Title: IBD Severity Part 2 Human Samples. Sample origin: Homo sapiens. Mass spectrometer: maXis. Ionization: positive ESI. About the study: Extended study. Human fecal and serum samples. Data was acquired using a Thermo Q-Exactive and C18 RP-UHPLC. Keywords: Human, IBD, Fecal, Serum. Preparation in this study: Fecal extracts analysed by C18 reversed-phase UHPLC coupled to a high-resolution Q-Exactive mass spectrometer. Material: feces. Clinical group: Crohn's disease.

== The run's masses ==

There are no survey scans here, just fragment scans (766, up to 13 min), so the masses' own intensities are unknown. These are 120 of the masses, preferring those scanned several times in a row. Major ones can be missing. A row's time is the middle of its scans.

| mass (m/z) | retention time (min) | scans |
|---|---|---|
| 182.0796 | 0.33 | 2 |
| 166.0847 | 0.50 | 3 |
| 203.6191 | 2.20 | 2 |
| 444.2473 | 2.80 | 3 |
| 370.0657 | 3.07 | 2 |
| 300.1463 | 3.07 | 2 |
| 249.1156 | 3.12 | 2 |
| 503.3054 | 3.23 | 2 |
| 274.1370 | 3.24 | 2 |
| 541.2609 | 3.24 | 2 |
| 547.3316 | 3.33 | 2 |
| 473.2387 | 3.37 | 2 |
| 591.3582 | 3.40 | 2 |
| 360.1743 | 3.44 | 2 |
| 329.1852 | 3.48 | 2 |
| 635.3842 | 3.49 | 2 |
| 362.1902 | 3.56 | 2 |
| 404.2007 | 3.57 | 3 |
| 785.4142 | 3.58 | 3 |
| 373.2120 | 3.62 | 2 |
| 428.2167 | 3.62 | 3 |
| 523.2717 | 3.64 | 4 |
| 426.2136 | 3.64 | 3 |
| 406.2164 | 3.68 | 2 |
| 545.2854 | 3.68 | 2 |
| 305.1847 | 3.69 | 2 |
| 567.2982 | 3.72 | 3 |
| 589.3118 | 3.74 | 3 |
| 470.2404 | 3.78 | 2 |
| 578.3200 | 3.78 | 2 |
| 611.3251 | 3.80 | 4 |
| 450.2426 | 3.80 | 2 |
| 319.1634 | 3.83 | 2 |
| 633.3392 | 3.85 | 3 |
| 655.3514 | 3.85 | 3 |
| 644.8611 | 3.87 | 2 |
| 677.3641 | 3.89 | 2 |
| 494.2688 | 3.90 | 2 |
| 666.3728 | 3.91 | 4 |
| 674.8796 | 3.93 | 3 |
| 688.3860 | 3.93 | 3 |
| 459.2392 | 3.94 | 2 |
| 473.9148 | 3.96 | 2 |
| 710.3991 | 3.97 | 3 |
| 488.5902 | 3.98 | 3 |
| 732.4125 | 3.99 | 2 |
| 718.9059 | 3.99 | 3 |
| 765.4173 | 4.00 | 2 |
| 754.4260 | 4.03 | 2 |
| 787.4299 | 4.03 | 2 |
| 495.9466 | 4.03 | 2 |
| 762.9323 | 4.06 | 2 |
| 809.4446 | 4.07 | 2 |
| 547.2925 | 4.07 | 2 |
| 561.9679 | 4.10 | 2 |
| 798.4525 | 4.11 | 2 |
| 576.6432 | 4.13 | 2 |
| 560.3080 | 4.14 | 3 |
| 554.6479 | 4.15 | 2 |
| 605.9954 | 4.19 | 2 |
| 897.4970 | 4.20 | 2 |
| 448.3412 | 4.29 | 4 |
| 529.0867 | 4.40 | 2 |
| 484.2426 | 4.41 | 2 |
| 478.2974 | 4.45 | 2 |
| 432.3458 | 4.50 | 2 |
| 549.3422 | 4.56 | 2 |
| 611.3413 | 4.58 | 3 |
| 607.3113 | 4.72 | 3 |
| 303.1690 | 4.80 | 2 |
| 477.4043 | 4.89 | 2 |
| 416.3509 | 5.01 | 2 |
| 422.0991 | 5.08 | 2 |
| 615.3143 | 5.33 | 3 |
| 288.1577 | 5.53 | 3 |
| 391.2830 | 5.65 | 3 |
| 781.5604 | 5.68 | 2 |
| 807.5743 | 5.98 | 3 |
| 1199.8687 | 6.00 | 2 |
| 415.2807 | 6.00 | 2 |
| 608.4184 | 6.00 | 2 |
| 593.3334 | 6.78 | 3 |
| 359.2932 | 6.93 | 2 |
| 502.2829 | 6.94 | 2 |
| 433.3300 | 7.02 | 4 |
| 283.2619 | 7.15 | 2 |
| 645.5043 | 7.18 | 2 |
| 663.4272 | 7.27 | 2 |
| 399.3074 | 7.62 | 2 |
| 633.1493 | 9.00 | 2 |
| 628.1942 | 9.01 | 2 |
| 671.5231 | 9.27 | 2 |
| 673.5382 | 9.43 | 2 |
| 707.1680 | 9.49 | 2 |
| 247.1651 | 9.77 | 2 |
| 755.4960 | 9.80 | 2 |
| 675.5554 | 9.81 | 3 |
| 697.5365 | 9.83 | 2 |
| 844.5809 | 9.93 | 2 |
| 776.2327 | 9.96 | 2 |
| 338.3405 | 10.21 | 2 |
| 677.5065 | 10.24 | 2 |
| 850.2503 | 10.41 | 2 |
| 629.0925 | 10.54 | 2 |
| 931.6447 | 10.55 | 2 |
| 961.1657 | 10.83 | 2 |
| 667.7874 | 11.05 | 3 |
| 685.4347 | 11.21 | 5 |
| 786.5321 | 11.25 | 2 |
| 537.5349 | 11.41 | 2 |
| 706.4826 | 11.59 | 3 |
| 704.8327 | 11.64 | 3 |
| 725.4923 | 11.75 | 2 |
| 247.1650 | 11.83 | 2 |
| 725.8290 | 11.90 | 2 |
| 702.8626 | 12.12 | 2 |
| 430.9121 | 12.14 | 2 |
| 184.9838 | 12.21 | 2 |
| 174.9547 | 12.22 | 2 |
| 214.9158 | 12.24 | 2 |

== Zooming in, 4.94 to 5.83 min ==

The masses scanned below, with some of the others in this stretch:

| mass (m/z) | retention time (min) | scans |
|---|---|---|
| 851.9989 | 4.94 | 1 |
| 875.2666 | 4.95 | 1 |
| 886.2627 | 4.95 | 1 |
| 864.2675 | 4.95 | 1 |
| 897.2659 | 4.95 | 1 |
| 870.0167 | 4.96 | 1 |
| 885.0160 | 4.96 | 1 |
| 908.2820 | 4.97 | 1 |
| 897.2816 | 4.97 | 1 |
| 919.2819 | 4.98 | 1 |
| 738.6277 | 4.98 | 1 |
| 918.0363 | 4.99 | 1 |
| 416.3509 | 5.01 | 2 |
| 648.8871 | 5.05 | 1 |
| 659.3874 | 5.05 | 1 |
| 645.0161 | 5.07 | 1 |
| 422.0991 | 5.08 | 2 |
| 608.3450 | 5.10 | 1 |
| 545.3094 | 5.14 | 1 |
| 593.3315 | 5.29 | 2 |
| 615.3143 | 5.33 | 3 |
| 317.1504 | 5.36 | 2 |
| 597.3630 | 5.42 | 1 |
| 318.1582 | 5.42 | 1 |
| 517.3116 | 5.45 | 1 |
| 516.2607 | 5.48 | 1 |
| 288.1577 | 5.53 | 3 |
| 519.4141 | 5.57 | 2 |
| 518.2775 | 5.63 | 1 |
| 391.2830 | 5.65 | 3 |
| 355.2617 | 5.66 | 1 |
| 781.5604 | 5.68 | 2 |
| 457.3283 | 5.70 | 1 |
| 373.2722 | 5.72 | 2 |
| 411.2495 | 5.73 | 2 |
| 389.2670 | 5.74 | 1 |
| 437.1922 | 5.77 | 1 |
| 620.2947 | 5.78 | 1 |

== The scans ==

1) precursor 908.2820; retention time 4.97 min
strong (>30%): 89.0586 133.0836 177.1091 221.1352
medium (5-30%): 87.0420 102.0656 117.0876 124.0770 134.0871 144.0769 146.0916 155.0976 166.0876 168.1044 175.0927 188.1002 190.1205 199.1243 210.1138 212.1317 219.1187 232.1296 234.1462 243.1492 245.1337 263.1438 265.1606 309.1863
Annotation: Fragments with one fitting formula: 89.0586 C4H9O2+, 87.0420 C4H7O2+. Possible markers: 89.0586 (polyethylene glycol unit). No formula scored well. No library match.

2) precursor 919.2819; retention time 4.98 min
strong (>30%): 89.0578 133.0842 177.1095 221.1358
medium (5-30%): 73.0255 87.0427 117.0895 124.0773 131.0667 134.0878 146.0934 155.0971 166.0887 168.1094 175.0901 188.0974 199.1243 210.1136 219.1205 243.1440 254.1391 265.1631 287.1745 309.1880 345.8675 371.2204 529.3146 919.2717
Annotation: Fragments with one fitting formula: 89.0578 C4H9O2+, 87.0427 C4H7O2+. Possible markers: 89.0578 (polyethylene glycol unit). No formula scored well. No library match.

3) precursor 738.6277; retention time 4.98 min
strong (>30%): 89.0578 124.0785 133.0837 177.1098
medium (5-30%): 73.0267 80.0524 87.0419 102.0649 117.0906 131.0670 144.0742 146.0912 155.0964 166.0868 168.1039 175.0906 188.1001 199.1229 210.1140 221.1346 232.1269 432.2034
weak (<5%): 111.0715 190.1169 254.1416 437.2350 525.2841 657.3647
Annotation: Fragments with one fitting formula: 89.0578 C4H9O2+, 87.0419 C4H7O2+, 73.0267 C3H5O2+. Possible markers: 89.0578 (polyethylene glycol unit). No formula scored well. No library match.

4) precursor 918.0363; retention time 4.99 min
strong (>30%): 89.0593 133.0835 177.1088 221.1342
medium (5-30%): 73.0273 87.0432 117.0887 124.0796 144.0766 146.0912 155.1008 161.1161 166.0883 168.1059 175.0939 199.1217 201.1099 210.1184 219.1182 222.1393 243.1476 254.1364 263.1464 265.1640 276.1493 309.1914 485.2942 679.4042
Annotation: Fragments with one fitting formula: 89.0593 C4H9O2+, 87.0432 C4H7O2+, 73.0273 C3H5O2+. Possible markers: 89.0593 (polyethylene glycol unit). No formula scored well. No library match.

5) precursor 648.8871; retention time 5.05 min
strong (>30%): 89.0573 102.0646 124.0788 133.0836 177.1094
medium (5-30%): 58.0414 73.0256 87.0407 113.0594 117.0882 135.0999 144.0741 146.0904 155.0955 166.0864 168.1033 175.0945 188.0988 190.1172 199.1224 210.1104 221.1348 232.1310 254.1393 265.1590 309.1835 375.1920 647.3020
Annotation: Fragments with one fitting formula: 135.0999 C6H15O3+, 89.0573 C4H9O2+. Possible markers: 89.0573 (polyethylene glycol unit). No formula scored well. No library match.

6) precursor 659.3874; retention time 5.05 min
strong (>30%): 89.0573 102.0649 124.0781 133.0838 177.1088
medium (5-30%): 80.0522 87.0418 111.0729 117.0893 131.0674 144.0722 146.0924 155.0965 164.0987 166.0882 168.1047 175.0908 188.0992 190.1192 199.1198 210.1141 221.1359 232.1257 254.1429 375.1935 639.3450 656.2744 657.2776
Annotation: Fragments with one fitting formula: 89.0573 C4H9O2+, 87.0418 C4H7O2+. Possible markers: 89.0573 (polyethylene glycol unit). No formula scored well. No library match.

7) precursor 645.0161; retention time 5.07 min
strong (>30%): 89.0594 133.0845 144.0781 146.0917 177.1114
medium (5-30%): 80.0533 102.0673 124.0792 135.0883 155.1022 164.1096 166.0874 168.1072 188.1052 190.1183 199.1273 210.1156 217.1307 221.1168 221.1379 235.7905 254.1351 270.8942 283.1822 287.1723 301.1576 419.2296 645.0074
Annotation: Fragments with one fitting formula: 89.0594 C4H9O2+. Possible markers: 89.0594 (polyethylene glycol unit). No formula scored well. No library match.

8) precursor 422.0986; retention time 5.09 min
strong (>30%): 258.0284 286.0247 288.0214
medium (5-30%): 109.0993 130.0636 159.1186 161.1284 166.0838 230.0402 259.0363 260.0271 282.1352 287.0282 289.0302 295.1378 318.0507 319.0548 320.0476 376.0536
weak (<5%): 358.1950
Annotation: [M+H]+ of C20H20ClNO7, probably O-Des[2-aminoethyl]-O-carboxymethyl dehydroamlodipine, CCOC(=O)c1c(COCC(=O)O)nc(C)c(C(=O)OC)c1-c1ccccc1Cl.
Fragment ions: 376.0536 C18H15ClNO6+ | 320.0476 C12H15ClNO7+ | 319.0548 C13H16ClO7+ | 318.0507 C16H13ClNO4+ | 288.0214 C11H11ClNO6+ | 286.0247 C15H9ClNO3+ | 260.0271 C10H11ClNO5+ | 258.0284 C14H9ClNO2+ | 166.0838 C9H12NO2+ | 130.0636 C9H8N+ | 109.0993 C8H13+
Ranked candidates for C20H20ClNO7 [M+H]+: O-Des[2-aminoethyl]-O-carboxymethyl dehydroamlodipine, CCOC(=O)c1c(COCC(=O)O)nc(C)c(C(=O)OC)c1-c1ccccc1Cl 0.87 | other 0.13

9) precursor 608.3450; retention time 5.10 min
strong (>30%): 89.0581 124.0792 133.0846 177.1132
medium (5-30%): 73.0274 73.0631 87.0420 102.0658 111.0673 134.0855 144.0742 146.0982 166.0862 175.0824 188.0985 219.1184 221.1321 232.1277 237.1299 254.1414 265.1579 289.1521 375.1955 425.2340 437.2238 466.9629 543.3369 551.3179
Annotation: Fragments with one fitting formula: 89.0581 C4H9O2+, 87.0420 C4H7O2+, 73.0274 C3H5O2+. Possible markers: 89.0581 (polyethylene glycol unit). No formula scored well. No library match.

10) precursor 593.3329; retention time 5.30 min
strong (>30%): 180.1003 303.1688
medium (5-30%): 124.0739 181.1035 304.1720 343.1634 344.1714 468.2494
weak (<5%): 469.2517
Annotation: [M+H]+ of C33H44N4O6; best candidate, uncertain: Urobilinogen, CCC1=C(C)C(Cc2[nH]c(Cc3[nH]c(CC4NC(=O)C(C)=C4CC)c(C)c3CCC(=O)O)c(CCC(=O)O)c2C)NC1=O. Likely class: Tetrapyrroles and derivatives.
Fragment ions: 469.2517 C28H37O6+ | 344.1714 C22H22N3O+ | 180.1003 C10H14NO2+ | 124.0739 C7H10NO+
Ranked candidates for C33H44N4O6 [M+H]+: Urobilinogen, CCC1=C(C)C(Cc2[nH]c(Cc3[nH]c(CC4NC(=O)C(C)=C4CC)c(C)c3CCC(=O)O)c(CCC(=O)O)c2C)NC1=O 0.65 | CCC1=C(C)C(Cc2[nH]c(Cc3[nH]c(CC4NC(=O)C(CC)=C4C)c(C)c3CCC(=O)O)c(CCC(=O)O)c2C)NC1=O 0.06 | other 0.29

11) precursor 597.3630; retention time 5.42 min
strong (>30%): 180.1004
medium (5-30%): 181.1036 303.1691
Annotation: [M+H]+ of C33H48N4O6; best candidate, uncertain: Stercobilinogen, CCC1C(=O)NC(Cc2[nH]c(Cc3[nH]c(CC4NC(=O)C(C)C4CC)c(C)c3CCC(=O)O)c(CCC(=O)O)c2C)C1C. Likely class: Tetrapyrroles and derivatives.
Fragment ions: 180.1004 C10H14NO2+
Ranked candidates for C33H48N4O6 [M+H]+: Stercobilinogen, CCC1C(=O)NC(Cc2[nH]c(Cc3[nH]c(CC4NC(=O)C(C)C4CC)c(C)c3CCC(=O)O)c(CCC(=O)O)c2C)C1C 0.70 | other 0.30

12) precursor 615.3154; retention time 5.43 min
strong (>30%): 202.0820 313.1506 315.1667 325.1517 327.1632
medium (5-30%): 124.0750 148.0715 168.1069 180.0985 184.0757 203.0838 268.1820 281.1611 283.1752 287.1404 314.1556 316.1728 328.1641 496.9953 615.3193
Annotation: Appears at about the same time as scan 10, and together they fit one molecule, C33H44N4O6, as [M+H]+ there and [M+Na]+ here. [M+Na]+ of C33H44N4O6; best candidate, uncertain: Urobilinogen, CCC1=C(C)C(Cc2[nH]c(Cc3[nH]c(CC4NC(=O)C(C)=C4CC)c(C)c3CCC(=O)O)c(CCC(=O)O)c2C)NC1=O. Likely class: Tetrapyrroles and derivatives.
Fragment ions: 268.1820 C10H26N3O5+ | 184.0757 C12H10NO+ | 124.0750 C7H10NO+
Ranked candidates for C33H44N4O6 [M+Na]+: Urobilinogen, CCC1=C(C)C(Cc2[nH]c(Cc3[nH]c(CC4NC(=O)C(C)=C4CC)c(C)c3CCC(=O)O)c(CCC(=O)O)c2C)NC1=O 0.54 | CCC1=C(C)C(Cc2[nH]c(Cc3[nH]c(CC4NC(=O)C(CC)=C4C)c(C)c3CCC(=O)O)c(CCC(=O)O)c2C)NC1=O 0.16 | other 0.30

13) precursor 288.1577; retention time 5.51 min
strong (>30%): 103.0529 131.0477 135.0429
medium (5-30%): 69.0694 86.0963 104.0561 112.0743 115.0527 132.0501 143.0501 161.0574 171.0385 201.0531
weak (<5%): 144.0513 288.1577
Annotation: C17H22NO3+; most likely C17H21NO3 as [M+H]+. No structure assigned. Likely class: Benzodioxoles.
Fragment ions: 288.1577 precursor | 201.0531 C12H9O3+ | 161.0574 C10H9O2+ | 135.0429 C8H7O2+ | 131.0477 C9H7O+ | 115.0527 C9H7+ | 112.0743 C6H10NO+ | 103.0529 C8H7+ | 86.0963 C5H12N+ | 69.0694 C5H9+
Ranked candidates for C17H21NO3 [M+H]+: 5-(1,3-benzodioxol-5-yl)-1-piperidin-1-ylpent-4-en-1-one, O=C(CCC=Cc1ccc2c(c1)OCO2)N1CCCCC1 (in silico) 0.15 | other 0.85

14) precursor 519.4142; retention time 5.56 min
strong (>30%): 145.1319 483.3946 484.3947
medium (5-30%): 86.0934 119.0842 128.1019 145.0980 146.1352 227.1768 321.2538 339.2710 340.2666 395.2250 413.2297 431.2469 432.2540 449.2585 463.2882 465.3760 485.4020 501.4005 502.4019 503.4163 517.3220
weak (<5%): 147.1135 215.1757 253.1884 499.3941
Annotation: C31H55N2O4+; most likely C31H54N2O4 as [M+H]+. No structure assigned. Likely class: Steroids and steroid derivatives.
Fragment ions: 501.4005 C31H53N2O3+ | 483.3946 C31H51N2O2+ | 321.2538 C19H33N2O2+ | 253.1884 C14H25N2O2+ | 227.1768 C17H23+ | 215.1757 C16H23+ | 145.1319 C7H17N2O+ | 119.0842 C9H11+
Ranked candidates for C31H54N2O4 [M+H]+: CC(=O)NCCCCCNC(=O)CCC(C)C1CCC2C3CCC4CC(O)CCC4(C)C3CC(O)C12C (in silico) 0.19 | other 0.81

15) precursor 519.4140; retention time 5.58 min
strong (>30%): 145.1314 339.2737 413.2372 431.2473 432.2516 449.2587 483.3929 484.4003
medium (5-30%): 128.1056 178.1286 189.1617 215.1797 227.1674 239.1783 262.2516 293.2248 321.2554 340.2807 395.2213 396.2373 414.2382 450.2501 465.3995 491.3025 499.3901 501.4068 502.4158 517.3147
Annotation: C31H55N2O4+; most likely C31H54N2O4 as [M+H]+. No structure assigned.

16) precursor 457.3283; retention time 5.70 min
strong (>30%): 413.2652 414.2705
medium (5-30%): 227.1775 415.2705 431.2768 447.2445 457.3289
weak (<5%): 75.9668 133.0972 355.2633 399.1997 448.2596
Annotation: Candidate ion formulas, none certain: C29H45O4+ 0.28. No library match.

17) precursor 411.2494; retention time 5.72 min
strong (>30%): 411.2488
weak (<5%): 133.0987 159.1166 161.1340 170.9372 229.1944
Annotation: Ion formula probably C24H36NaO4+. This scan alone may not settle the call.
Fragment ions: 411.2488 precursor | 229.1944 C17H25+ | 159.1166 C12H15+
Ranked candidates for C24H36O4 [M+Na]+: Bolandiol dipropionate, CCC(=O)OC1C=C2CCC3C(CCC4(C)C(OC(=O)CC)CCC34)C2CC1 0.22 | CC(=O)OC1CCC2(C)C(=CC(C)C3C2CCC2(C)C(OC(C)=O)CCC32)C1 0.05 | other 0.73

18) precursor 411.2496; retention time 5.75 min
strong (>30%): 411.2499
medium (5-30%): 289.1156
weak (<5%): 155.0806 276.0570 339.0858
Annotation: Ion formula probably C24H36NaO4+. This scan alone may not settle the call.

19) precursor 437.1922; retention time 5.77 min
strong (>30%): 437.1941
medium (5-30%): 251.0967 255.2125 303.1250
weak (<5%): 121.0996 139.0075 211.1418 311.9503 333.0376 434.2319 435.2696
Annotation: Ion formula probably C24H30NaO6+. This scan alone may not settle the call.

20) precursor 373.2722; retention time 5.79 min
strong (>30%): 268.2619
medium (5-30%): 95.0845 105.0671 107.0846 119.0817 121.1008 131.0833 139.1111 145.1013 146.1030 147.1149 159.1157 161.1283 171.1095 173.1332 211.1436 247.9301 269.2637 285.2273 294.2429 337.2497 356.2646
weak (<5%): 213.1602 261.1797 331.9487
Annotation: Ion formula probably C24H37O3+. Much of the strong signal is not assigned to this ion.

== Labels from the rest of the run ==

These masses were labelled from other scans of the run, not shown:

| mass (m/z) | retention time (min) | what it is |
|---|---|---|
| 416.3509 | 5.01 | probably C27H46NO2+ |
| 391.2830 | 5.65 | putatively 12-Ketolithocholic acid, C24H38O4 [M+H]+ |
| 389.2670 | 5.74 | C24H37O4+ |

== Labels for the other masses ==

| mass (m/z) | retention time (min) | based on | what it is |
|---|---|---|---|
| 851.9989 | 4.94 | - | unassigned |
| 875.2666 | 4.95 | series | likely an ethoxylated polymer, in a series 44.026 Da apart in neutral mass |
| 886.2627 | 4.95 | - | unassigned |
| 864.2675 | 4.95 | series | likely an ethoxylated polymer, in a series 44.026 Da apart in neutral mass |
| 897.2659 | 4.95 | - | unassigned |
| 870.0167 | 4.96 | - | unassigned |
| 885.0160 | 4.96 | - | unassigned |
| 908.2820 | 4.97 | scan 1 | unassigned |
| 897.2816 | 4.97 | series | likely an ethoxylated polymer, in a series 44.026 Da apart in neutral mass |
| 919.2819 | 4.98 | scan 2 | unassigned |
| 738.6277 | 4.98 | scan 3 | unassigned |
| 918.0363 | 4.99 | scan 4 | unassigned |
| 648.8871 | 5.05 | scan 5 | unassigned |
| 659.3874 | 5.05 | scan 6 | unassigned |
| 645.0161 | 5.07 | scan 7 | unassigned |
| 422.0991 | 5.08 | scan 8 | likely O-Des[2-aminoethyl]-O-carboxymethyl dehydroamlodipine, C20H20ClNO7 [M+H]+ |
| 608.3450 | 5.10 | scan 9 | unassigned |
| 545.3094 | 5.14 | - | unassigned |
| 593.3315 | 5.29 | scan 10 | tentatively Urobilinogen, C33H44N4O6 [M+H]+ |
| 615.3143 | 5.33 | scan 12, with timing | probably [M+Na]+ of the molecule that gives 593.3315 (tentatively Urobilinogen) |
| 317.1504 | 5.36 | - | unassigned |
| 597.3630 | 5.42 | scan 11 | tentatively Stercobilinogen, C33H48N4O6 [M+H]+ |
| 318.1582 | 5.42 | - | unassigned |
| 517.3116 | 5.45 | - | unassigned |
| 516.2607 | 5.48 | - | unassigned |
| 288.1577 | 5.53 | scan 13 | probably C17H21NO3 [M+H]+ |
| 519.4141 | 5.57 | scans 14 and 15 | probably C31H54N2O4 [M+H]+ |
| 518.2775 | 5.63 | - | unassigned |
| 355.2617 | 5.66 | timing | probably [M+H-2H2O]+ of the molecule that gives 391.2830 (putatively 12-Ketolithocholic acid) |
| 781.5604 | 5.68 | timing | probably [2M+H]+ of the molecule that gives 391.2830 (putatively 12-Ketolithocholic acid) |
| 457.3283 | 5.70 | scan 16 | unassigned |
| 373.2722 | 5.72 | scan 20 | tentatively C24H37O3+ (the spectrum may be mixed) |
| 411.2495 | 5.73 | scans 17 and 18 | tentatively C24H36NaO4+ |
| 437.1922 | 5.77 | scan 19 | tentatively C24H30NaO6+ |
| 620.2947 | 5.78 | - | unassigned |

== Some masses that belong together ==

- At 5.29 min, 2 masses probably come from one molecule, tentatively Urobilinogen (C33H44N4O6): 593.3315 [M+H]+ and 615.3143 [M+Na]+.
- At 5.65 min, 3 masses probably come from one molecule, putatively 12-Ketolithocholic acid (C24H38O4): 391.2830 [M+H]+, 355.2617 [M+H-2H2O]+ and 781.5604 [2M+H]+.